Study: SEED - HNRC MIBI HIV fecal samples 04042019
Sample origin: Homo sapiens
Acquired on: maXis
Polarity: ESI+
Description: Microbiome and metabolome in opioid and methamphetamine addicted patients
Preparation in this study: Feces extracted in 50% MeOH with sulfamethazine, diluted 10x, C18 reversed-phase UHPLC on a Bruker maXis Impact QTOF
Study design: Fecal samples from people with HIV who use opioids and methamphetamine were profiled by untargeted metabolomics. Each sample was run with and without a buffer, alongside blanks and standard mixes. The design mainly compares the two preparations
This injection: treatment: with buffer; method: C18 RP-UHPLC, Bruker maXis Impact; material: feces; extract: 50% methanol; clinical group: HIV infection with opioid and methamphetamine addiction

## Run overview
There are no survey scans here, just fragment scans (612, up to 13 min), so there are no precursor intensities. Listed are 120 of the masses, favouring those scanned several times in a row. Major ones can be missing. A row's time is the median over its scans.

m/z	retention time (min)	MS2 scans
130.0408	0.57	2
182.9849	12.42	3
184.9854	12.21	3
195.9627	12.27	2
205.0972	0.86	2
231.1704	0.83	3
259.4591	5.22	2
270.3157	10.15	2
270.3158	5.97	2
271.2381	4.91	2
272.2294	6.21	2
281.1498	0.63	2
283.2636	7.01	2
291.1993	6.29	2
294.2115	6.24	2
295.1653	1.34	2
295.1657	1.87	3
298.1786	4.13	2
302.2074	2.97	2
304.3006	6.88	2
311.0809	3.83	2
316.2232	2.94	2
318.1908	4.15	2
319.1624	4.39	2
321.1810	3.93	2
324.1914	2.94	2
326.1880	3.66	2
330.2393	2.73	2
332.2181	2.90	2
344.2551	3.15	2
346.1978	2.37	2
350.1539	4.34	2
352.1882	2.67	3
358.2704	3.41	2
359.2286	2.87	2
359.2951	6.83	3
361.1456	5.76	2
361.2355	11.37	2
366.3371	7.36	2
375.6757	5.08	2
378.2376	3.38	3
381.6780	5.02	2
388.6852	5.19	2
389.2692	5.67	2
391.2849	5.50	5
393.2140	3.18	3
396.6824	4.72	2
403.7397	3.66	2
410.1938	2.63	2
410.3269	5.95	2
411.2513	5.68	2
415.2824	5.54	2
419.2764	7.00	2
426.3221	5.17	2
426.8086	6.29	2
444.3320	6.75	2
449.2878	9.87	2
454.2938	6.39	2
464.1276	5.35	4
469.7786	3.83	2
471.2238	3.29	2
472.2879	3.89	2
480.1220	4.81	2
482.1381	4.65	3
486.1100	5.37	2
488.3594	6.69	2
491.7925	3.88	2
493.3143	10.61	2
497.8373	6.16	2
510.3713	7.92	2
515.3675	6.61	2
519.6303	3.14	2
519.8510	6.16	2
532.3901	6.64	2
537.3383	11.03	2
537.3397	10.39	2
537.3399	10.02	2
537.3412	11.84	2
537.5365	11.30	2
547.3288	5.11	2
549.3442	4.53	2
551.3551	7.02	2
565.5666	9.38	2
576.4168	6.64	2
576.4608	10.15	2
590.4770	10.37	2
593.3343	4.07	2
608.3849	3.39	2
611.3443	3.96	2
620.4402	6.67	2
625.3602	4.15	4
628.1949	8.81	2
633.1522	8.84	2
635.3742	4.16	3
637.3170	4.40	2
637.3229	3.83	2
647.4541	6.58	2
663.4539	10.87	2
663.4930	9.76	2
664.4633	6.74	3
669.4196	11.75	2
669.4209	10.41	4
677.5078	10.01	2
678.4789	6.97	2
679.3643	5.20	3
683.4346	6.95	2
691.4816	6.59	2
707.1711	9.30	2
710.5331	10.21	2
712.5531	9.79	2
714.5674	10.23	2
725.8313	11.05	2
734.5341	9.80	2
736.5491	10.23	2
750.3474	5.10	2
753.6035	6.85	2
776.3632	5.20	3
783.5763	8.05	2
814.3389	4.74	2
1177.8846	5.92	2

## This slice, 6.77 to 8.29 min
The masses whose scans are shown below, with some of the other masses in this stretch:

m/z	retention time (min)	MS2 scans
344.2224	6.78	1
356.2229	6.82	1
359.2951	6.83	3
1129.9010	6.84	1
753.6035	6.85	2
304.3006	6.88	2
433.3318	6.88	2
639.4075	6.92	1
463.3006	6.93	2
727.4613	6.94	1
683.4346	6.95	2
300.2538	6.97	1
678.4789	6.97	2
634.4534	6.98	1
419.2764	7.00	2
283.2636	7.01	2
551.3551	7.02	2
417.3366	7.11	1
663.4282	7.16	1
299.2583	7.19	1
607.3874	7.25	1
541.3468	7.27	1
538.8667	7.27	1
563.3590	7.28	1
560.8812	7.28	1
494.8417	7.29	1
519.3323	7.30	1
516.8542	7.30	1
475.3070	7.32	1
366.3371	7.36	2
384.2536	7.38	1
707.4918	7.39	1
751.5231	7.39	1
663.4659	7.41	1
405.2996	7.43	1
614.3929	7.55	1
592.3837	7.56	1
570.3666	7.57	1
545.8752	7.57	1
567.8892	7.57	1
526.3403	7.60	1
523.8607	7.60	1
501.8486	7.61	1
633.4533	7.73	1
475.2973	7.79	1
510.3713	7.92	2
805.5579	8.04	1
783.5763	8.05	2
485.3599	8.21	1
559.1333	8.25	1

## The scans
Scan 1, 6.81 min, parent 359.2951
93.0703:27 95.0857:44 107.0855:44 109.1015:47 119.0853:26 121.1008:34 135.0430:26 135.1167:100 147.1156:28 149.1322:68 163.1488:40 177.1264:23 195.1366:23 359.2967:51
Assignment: Candidate ion formulas, none certain: C24H39O2+ 0.93. If C24H39O2+: assigned ions: 177.1264 C12H17O+, 163.1488 C12H19+, 149.1322 C11H17+, 135.1167 C10H15+, 121.1008 C9H13+, 119.0853 C9H11+, 109.1015 C8H13+, 107.0855 C8H11+, 95.0857 C7H11+, 93.0703 C7H9+. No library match.

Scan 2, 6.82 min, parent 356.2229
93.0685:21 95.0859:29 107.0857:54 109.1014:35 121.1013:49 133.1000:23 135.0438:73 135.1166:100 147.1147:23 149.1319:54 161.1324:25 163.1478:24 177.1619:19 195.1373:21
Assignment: Ion formula C22H30NO3+; adduct and structure open. A better scan would help confirm this.
Peak formulas, by exact mass: 95.0859: C7H11+ | 107.0857: C8H11+ | 109.1014: C8H13+ | 121.1013: C9H13+ | 135.0438: C8H7O2+ | 135.1166: C10H15+ | 149.1319: C11H17+ | 161.1324: C12H17+ | 163.1478: C12H19+ | 195.1373: C12H19O2+

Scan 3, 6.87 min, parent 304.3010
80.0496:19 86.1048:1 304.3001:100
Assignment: Ion formula C21H38N+; adduct and structure open. Class: Pyridines and derivatives. A better scan would help confirm this.
Peak formulas, by exact mass: 80.0496: C5H6N+ | 304.3001: precursor

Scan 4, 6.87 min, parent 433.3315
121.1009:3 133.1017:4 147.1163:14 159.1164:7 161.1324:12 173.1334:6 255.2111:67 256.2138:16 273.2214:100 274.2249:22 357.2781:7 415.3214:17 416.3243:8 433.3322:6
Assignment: [M+H]+ of C27H44O4; a weak lead is Barbourgenin, CC1C2C(CC3C4CCC5CC(O)CCC5(C)C4CCC32C)OC12CCC(CO)CO2 or something close to it.
Peak formulas, by exact mass: 133.1017: C10H13+ | 147.1163: C11H15+ | 159.1164: C12H15+ | 161.1324: C12H17+ | 173.1334: C13H17+ | 255.2111: C19H27+ | 273.2214: C19H29O+ | 357.2781: C24H37O2+ | 415.3214: C27H43O3+ | 433.3322: precursor

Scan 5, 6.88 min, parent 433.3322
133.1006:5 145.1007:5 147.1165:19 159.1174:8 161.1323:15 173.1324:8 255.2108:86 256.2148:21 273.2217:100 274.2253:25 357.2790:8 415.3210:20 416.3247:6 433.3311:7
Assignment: [M+H]+ of C27H44O4; a weak lead is Barbourgenin, CC1C2C(CC3C4CCC5CC(O)CCC5(C)C4CCC32C)OC12CCC(CO)CO2 or something close to it.
Peak formulas, by exact mass: 133.1006: C10H13+ | 145.1007: C11H13+ | 147.1165: C11H15+ | 159.1174: C12H15+ | 161.1323: C12H17+ | 173.1324: C13H17+ | 255.2108: C19H27+ | 273.2217: C19H29O+ | 357.2790: C24H37O2+ | 415.3210: C27H43O3+ | 433.3311: precursor

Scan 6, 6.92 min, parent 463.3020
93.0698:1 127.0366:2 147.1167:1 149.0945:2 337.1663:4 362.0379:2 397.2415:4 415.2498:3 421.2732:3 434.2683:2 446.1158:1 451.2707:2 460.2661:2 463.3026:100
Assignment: Tentative composition C25H44NaO6+. A better scan would help confirm this.

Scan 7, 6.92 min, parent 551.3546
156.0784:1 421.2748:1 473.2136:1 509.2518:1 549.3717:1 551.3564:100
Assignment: Tentative composition C29H52NaO8+. A better scan would help confirm this.

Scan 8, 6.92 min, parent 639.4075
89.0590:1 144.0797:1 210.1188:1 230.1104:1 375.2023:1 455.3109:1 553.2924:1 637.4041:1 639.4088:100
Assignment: Ion formula C33H60NaO10+; adduct and structure open. Another ion of the same compound would help confirm this.

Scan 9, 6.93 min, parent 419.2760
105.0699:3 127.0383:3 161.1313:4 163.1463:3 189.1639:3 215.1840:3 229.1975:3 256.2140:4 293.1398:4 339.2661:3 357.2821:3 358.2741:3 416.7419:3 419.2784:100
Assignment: Tentative composition C23H40NaO5+. A better scan would help confirm this.

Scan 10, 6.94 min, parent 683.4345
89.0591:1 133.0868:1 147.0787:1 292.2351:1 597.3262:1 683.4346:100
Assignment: [M+Na]+ of C35H64O11; best candidate, uncertain: CCCCCCCCCc1ccc(OCCOCCOCCOCCOCCOCCOCCOCCOCCOCCO)cc1.
Peak formulas, by exact mass: 89.0591: C4H9O2+ | 133.0868: C6H13O3+ | 147.0787: C8H12NaO+ | 597.3262: C29H50NaO11+ | 683.4346: precursor
Candidates for C35H64O11 [M+Na]+, with the chance of each: CCCCCCCCCc1ccc(OCCOCCOCCOCCOCCOCCOCCOCCOCCOCCO)cc1, p=52% | other, p=48%

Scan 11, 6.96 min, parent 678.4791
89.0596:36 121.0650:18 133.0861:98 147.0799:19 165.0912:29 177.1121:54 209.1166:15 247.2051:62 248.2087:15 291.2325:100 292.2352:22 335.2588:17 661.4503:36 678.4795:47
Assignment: Elutes with scan 10, and together they fit one molecule, C35H64O11, as [M+Na]+ there and [M+NH4]+ here. So this ion is probably C35H68NO11+.
Peak formulas, by exact mass: 89.0596: C4H9O2+ | 121.0650: C8H9O+ | 133.0861: C6H13O3+ | 147.0799: C10H11O+ | 165.0912: C10H13O2+ | 177.1121: C8H17O4+ | 209.1166: C12H17O3+ | 247.2051: C17H27O+ | 291.2325: C19H31O2+ | 335.2588: C21H35O3+ | 661.4503: C35H65O11+ | 678.4795: precursor

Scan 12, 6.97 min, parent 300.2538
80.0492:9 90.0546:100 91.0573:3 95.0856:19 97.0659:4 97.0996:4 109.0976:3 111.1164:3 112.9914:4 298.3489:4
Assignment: [M+H]+ of C17H33NO3; a weak lead is Ala-C14:0, CCCCCCCCCCCCCC(=O)NC(C)C(=O)O or something close to it. Class: Carboxylic acids and derivatives.
Peak formulas, by exact mass: 80.0492: C5H6N+ | 90.0546: C3H8NO2+ | 95.0856: C7H11+
Candidates for C17H33NO3 [M+H]+, with the chance of each: Ala-C14:0, CCCCCCCCCCCCCC(=O)NC(C)C(=O)O, p=26% | 2-[methyl(tetradecanoyl)amino]acetic acid, CCCCCCCCCCCCCC(=O)N(C)CC(=O)O, p=12% | other, p=62%

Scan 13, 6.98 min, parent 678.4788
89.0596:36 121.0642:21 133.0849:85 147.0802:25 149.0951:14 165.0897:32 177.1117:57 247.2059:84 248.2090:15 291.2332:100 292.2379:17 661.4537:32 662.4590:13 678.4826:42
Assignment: Comes out with scan 10, and the two masses fit one molecule, C35H64O11, as [M+Na]+ there and [M+NH4]+ here. So this ion is probably C35H68NO11+.
Peak formulas, by exact mass: 89.0596: C4H9O2+ | 121.0642: C8H9O+ | 133.0849: C6H13O3+ | 147.0802: C10H11O+ | 149.0951: C10H13O+ | 177.1117: C8H17O4+ | 247.2059: C17H27O+ | 661.4537: C35H65O11+ | 678.4826: precursor

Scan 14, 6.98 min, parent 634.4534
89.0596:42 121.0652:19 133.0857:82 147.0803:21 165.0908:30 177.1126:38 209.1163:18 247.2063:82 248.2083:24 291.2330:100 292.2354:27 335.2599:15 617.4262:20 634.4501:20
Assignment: [M+NH4]+ of C33H60O10; best candidate, uncertain: Nonoxynol-9, CCCCCCCCCc1ccc(OCCOCCOCCOCCOCCOCCOCCOCCOCCO)cc1. Class: Phenol ethers.
Peak formulas, by exact mass: 89.0596: C4H9O2+ | 121.0652: C8H9O+ | 133.0857: C6H13O3+ | 147.0803: C10H11O+ | 165.0908: C10H13O2+ | 177.1126: C8H17O4+ | 209.1163: C12H17O3+ | 247.2063: C17H27O+ | 335.2599: C24H33N+• | 617.4262: C33H61O10+ | 634.4501: precursor
Candidates for C33H60O10 [M+NH4]+, with the chance of each: Nonoxynol-9, CCCCCCCCCc1ccc(OCCOCCOCCOCCOCCOCCOCCOCCOCCO)cc1, p=54% | CCC(C)CCC(CC)c1ccc(OCCOCCOCCOCCOCCOCCOCCOCCOCCO)cc1, p=7% | CCC(C)CC(C)(CC)c1ccc(OCCOCCOCCOCCOCCOCCOCCOCCOCCO)cc1, p=6% | CCCCCCC(C)(C)c1ccc(OCCOCCOCCOCCOCCOCCOCCOCCOCCO)cc1, p=5% | other, p=28%

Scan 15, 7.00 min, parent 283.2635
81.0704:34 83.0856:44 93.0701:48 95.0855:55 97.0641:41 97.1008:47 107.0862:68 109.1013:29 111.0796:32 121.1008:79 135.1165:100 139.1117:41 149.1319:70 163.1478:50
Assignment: Likely formula C18H34O2 ([M+H]+, ion C18H35O2+). Class: Fatty Acyls.
Peak formulas, by exact mass: 81.0704: C6H9+ | 83.0856: C6H11+ | 93.0701: C7H9+ | 95.0855: C7H11+ | 97.0641: C6H9O+ | 97.1008: C7H13+ | 107.0862: C8H11+ | 109.1013: C8H13+ | 111.0796: C7H11O+ | 121.1008: C9H13+ | 135.1165: C10H15+ | 139.1117: C9H15O+ | 149.1319: C11H17+

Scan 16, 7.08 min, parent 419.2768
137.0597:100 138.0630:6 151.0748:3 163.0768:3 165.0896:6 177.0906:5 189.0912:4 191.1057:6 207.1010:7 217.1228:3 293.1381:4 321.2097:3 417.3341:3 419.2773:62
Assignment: Tentative composition C23H40NaO5+. A better scan would help confirm this.
Peak formulas, by exact mass: 137.0597: C8H9O2+ | 177.0906: C11H13O2+ | 189.0912: C12H13O2+ | 191.1057: C12H15O2+ | 207.1010: C12H15O3+ | 419.2773: precursor

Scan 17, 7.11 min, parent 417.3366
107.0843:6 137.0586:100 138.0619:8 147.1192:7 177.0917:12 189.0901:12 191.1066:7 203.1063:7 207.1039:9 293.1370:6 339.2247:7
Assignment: Tentative composition C27H45O3+. A better scan would help confirm this.

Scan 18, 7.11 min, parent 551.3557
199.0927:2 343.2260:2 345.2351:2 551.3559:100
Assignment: Tentative composition C29H52NaO8+. A better scan would help confirm this.

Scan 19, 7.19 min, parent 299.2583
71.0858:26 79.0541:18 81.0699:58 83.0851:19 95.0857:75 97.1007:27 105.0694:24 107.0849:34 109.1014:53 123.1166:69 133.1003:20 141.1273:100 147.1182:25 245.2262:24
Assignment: [M+H]+ of C18H34O3; best candidate, uncertain: 10-Oxooctadecanoic acid, CCCCCCCCC(=O)CCCCCCCCC(=O)O.
Peak formulas, by exact mass: 71.0858: C5H11+ | 79.0541: C6H7+ | 81.0699: C6H9+ | 83.0851: C6H11+ | 95.0857: C7H11+ | 97.1007: C7H13+ | 105.0694: C8H9+ | 107.0849: C8H11+ | 109.1014: C8H13+ | 123.1166: C9H15+ | 133.1003: C10H13+ | 141.1273: C9H17O+ | 245.2262: C18H29+
Candidates for C18H34O3 [M+H]+, with the chance of each: 10-Oxooctadecanoic acid, CCCCCCCCC(=O)CCCCCCCCC(=O)O, p=65% | other, p=35%

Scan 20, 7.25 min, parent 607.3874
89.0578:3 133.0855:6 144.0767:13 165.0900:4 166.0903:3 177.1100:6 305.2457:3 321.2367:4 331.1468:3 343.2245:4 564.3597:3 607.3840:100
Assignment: Low-mass fragments fit 144.0767 C5H10N3O2+, 133.0855 C6H13O3+. Commonly read as 133.0855 (polyethylene glycol unit), though other structures fit. Formula: undetermined. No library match.

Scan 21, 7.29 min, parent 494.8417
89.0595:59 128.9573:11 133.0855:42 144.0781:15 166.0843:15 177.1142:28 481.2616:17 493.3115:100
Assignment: Low-mass fragments fit 133.0855 C6H13O3+, 89.0595 C4H9O2+. Commonly read as 133.0855 (polyethylene glycol unit), 89.0595 (polyethylene glycol unit), though other structures fit. Formula: undetermined. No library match.

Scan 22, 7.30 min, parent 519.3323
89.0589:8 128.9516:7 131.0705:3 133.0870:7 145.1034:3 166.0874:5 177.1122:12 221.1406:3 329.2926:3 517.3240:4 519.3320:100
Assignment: Tentative composition C30H47O7+.

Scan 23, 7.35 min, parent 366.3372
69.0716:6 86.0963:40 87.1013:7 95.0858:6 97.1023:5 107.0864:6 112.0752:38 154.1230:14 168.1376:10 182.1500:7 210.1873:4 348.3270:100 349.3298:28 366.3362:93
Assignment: A weak lead: FA 18:1;O amide of piperidine, C23H43NO2, [M+H]+.
Peak formulas, by exact mass: 86.0963: C5H12N+ | 95.0858: C7H11+ | 107.0864: C8H11+ | 112.0752: C6H10NO+ | 154.1230: C9H16NO+ | 168.1376: C10H18NO+ | 348.3270: C23H42NO+ | 366.3362: precursor

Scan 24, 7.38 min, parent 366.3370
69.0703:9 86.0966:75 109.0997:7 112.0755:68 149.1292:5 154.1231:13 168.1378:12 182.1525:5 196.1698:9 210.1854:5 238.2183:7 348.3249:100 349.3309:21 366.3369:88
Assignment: A weak lead: FA 18:1;O amide of piperidine, C23H43NO2, [M+H]+.
Peak formulas, by exact mass: 69.0703: C5H9+ | 86.0966: C5H12N+ | 112.0755: C6H10NO+ | 154.1231: C9H16NO+ | 168.1378: C10H18NO+ | 196.1698: C12H22NO+ | 210.1854: C13H24NO+ | 348.3249: C23H42NO+ | 366.3369: precursor

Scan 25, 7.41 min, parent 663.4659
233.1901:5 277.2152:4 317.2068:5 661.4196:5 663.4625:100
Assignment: Tentative composition C33H68NaO11+. Another ion of the same compound would help confirm this.

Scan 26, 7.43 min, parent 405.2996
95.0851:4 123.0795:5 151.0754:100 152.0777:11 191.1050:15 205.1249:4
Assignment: [M+H]+ of C25H40O4; probably 11'-Carboxy-gamma-chromanol, Cc1c(O)cc2c(c1C)OC(C)(CCCC(C)CCCC(C)CCC(=O)O)CC2 or a near isomer. Class: Prenol lipids.
Peak formulas, by exact mass: 123.0795: C8H11O+ | 151.0754: C9H11O2+

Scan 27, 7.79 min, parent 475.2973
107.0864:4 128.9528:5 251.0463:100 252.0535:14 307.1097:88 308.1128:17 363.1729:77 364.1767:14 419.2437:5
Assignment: Likely formula C28H43O4P ([M+H]+, ion C28H44O4P+). Class: Organic phosphoric acids and derivatives.
Peak formulas, by exact mass: 251.0463: C12H12O4P+ | 307.1097: C16H20O4P+ | 363.1729: C20H28O4P+

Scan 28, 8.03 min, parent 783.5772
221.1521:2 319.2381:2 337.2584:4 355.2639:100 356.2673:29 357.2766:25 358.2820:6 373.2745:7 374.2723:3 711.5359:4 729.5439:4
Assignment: Tentative composition C48H79O8+. The call may need more than this one scan.
Peak formulas, by exact mass: 355.2639: C24H35O2+ | 373.2745: C24H37O3+ | 729.5439: C48H73O5+
Candidates for C48H78O8 [M+H]+, with the chance of each: CC(CCC(=O)O)C1CCC2C3C(O)CC4CC(OC(=O)CCC(C)C5CCC6C7C(O)CC8CC(O)CCC8(C)C7CC(O)C56C)CCC4(C)C3CCC12C, p=27% | CC(CCC(=O)OC1CCC2(C)C(C1)CC(O)C1C2CC(O)C2(C)C(C(C)CCC(=O)O)CCC12)C1CCC2C3CCC4CC(O)CCC4(C)C3CC(O)C12C, p=7% | CC(CCC(=O)OC1CCC2(C)C(C1)CC(O)C1C2CC(O)C2(C)C(C(C)CCC(=O)O)CCC12)C1CCC2C3C(O)CC4CC(O)CCC4(C)C3CCC12C, p=4% | other, p=62%

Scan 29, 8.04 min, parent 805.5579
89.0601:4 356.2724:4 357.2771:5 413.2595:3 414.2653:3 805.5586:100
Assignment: Likely formula C48H78O8 ([M+Na]+, ion C48H78NaO8+). Another ion of the same compound would help confirm this.
Peak formulas, by exact mass: 357.2771: C22H38NaO2+ | 805.5586: precursor

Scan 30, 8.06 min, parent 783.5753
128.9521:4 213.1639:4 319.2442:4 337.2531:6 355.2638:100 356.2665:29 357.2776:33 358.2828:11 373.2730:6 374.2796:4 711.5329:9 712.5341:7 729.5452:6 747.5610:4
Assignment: Appears at about the same time as scan 29, and the two masses fit one molecule, C48H78O8, as [M+Na]+ there and [M+H]+ here. [M+H]+ of C48H78O8; a weak lead is CC(CCC(=O)O)C1CCC2C3C(O)CC4CC(OC(=O)CCC(C)C5CCC6C7C(O)CC8CC(O)CCC8(C)C7CC(O)C56C)CCC4(C)C3CCC12C or something close to it.
Peak formulas, by exact mass: 213.1639: C16H21+ | 337.2531: C24H33O+ | 355.2638: C24H35O2+ | 357.2776: C24H37O2+ | 373.2730: C24H37O3+ | 711.5329: C48H71O4+ | 729.5452: C48H73O5+
Candidates for C48H78O8 [M+H]+, with the chance of each: CC(CCC(=O)O)C1CCC2C3C(O)CC4CC(OC(=O)CCC(C)C5CCC6C7C(O)CC8CC(O)CCC8(C)C7CC(O)C56C)CCC4(C)C3CCC12C, p=41% | CC(CCC(=O)OC1CCC2(C)C(C1)CC(O)C1C2CC(O)C2(C)C(C(C)CCC(=O)O)CCC12)C1CCC2C3CCC4CC(O)CCC4(C)C3CC(O)C12C, p=12% | CC(CCC(=O)OC1CCC2(C)C(C1)CC(O)C1C2CC(O)C2(C)C(C(C)CCC(=O)O)CCC12)C1CCC2C3C(O)CC4CC(O)CCC4(C)C3CCC12C, p=7% | other, p=40%

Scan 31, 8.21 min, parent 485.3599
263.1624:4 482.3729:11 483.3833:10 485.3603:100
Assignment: Tentative composition C29H50NaO4+. Another ion of the same compound would help confirm this.

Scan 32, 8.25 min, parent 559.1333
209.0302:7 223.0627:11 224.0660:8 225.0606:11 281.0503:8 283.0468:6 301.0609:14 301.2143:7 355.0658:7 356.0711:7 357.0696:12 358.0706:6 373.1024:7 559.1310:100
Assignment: Reads as siloxane background ion. A better scan would help confirm this.

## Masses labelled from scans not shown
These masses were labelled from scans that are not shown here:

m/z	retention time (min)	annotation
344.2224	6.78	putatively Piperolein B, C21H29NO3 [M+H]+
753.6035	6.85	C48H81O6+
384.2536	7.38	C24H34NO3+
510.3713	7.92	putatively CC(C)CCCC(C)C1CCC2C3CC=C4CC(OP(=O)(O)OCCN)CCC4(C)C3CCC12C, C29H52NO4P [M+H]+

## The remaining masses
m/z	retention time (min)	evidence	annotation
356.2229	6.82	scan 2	probably C22H30NO3+
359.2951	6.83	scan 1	unknown
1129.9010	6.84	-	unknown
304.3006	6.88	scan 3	probably C21H38N+
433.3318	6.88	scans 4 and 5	tentatively Barbourgenin or an isomer, C27H44O4 [M+H]+
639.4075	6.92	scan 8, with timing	probably [M+Na]+ of the molecule that gives 634.4534 (tentatively Nonoxynol-9), usually a lab contaminant
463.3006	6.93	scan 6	tentatively C25H44NaO6+
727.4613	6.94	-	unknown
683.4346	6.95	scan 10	tentatively CCCCCCCCCc1ccc(OCCOCCOCCOCCOCCOCCOCCOCCOCCOCCO)cc1, C35H64O11 [M+Na]+, usually a lab contaminant
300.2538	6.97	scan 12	tentatively Ala-C14:0 or an isomer, C17H33NO3 [M+H]+
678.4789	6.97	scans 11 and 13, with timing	probably [M+NH4]+ of the molecule that gives 683.4346 (C35H64O11), usually a lab contaminant
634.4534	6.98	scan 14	tentatively Nonoxynol-9, C33H60O10 [M+NH4]+, usually a lab contaminant
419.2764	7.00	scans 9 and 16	tentatively C23H40NaO5+
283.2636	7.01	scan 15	probably C18H34O2 [M+H]+
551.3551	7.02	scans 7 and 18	tentatively C29H52NaO8+
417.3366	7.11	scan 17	tentatively C27H45O3+
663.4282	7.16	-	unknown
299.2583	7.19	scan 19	tentatively 10-Oxooctadecanoic acid, C18H34O3 [M+H]+
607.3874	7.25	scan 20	unknown
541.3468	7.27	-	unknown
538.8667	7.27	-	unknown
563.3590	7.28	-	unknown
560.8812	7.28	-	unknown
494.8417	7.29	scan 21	unknown
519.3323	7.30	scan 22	tentatively C30H47O7+
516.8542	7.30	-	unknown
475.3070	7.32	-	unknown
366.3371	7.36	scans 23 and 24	tentatively FA 18:1;O amide of piperidine, C23H43NO2 [M+H]+
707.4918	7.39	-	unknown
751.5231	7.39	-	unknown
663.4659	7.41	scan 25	tentatively C33H68NaO11+
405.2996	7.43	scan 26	likely 11'-Carboxy-gamma-chromanol or an isomer, C25H40O4 [M+H]+
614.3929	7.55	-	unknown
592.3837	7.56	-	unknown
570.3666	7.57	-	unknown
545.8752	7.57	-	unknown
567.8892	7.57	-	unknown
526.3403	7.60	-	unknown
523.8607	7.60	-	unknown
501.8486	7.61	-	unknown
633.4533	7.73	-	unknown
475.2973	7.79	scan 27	probably C28H43O4P [M+H]+
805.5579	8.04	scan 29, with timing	probably [M+Na]+ of the molecule that gives 783.5763 (C48H78O8)
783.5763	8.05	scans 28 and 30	tentatively CC(CCC(=O)O)C1CCC2C3C(O)CC4CC(OC(=O)CCC(C)C5CCC6C7C(O)CC8CC(O)CCC8(C)C7CC(O)C56C)CCC4(C)C3CCC12C or an isomer, C48H78O8 [M+H]+
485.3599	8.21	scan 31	tentatively C29H50NaO4+
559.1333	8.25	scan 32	probably a siloxane background ion

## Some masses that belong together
- At 6.95 min, 2 masses probably come from one molecule, tentatively CCCCCCCCCc1ccc(OCCOCCOCCOCCOCCOCCOCCOCCOCCOCCO)cc1 (C35H64O11), usually a lab contaminant: 683.4346 [M+Na]+ and 678.4789 [M+NH4]+.
- At 6.98 min, 2 masses probably come from one molecule, tentatively Nonoxynol-9 (C33H60O10), usually a lab contaminant: 634.4534 [M+NH4]+ and 639.4075 [M+Na]+.
- At 8.05 min, 2 masses probably come from one molecule, tentatively CC(CCC(=O)O)C1CCC2C3C(O)CC4CC(OC(=O)CCC(C)C5CCC6C7C(O)CC8CC(O)CCC8(C)C7CC(O)C56C)CCC4(C)C3CCC12C or an isomer (C48H78O8): 783.5763 [M+H]+ and 805.5579 [M+Na]+.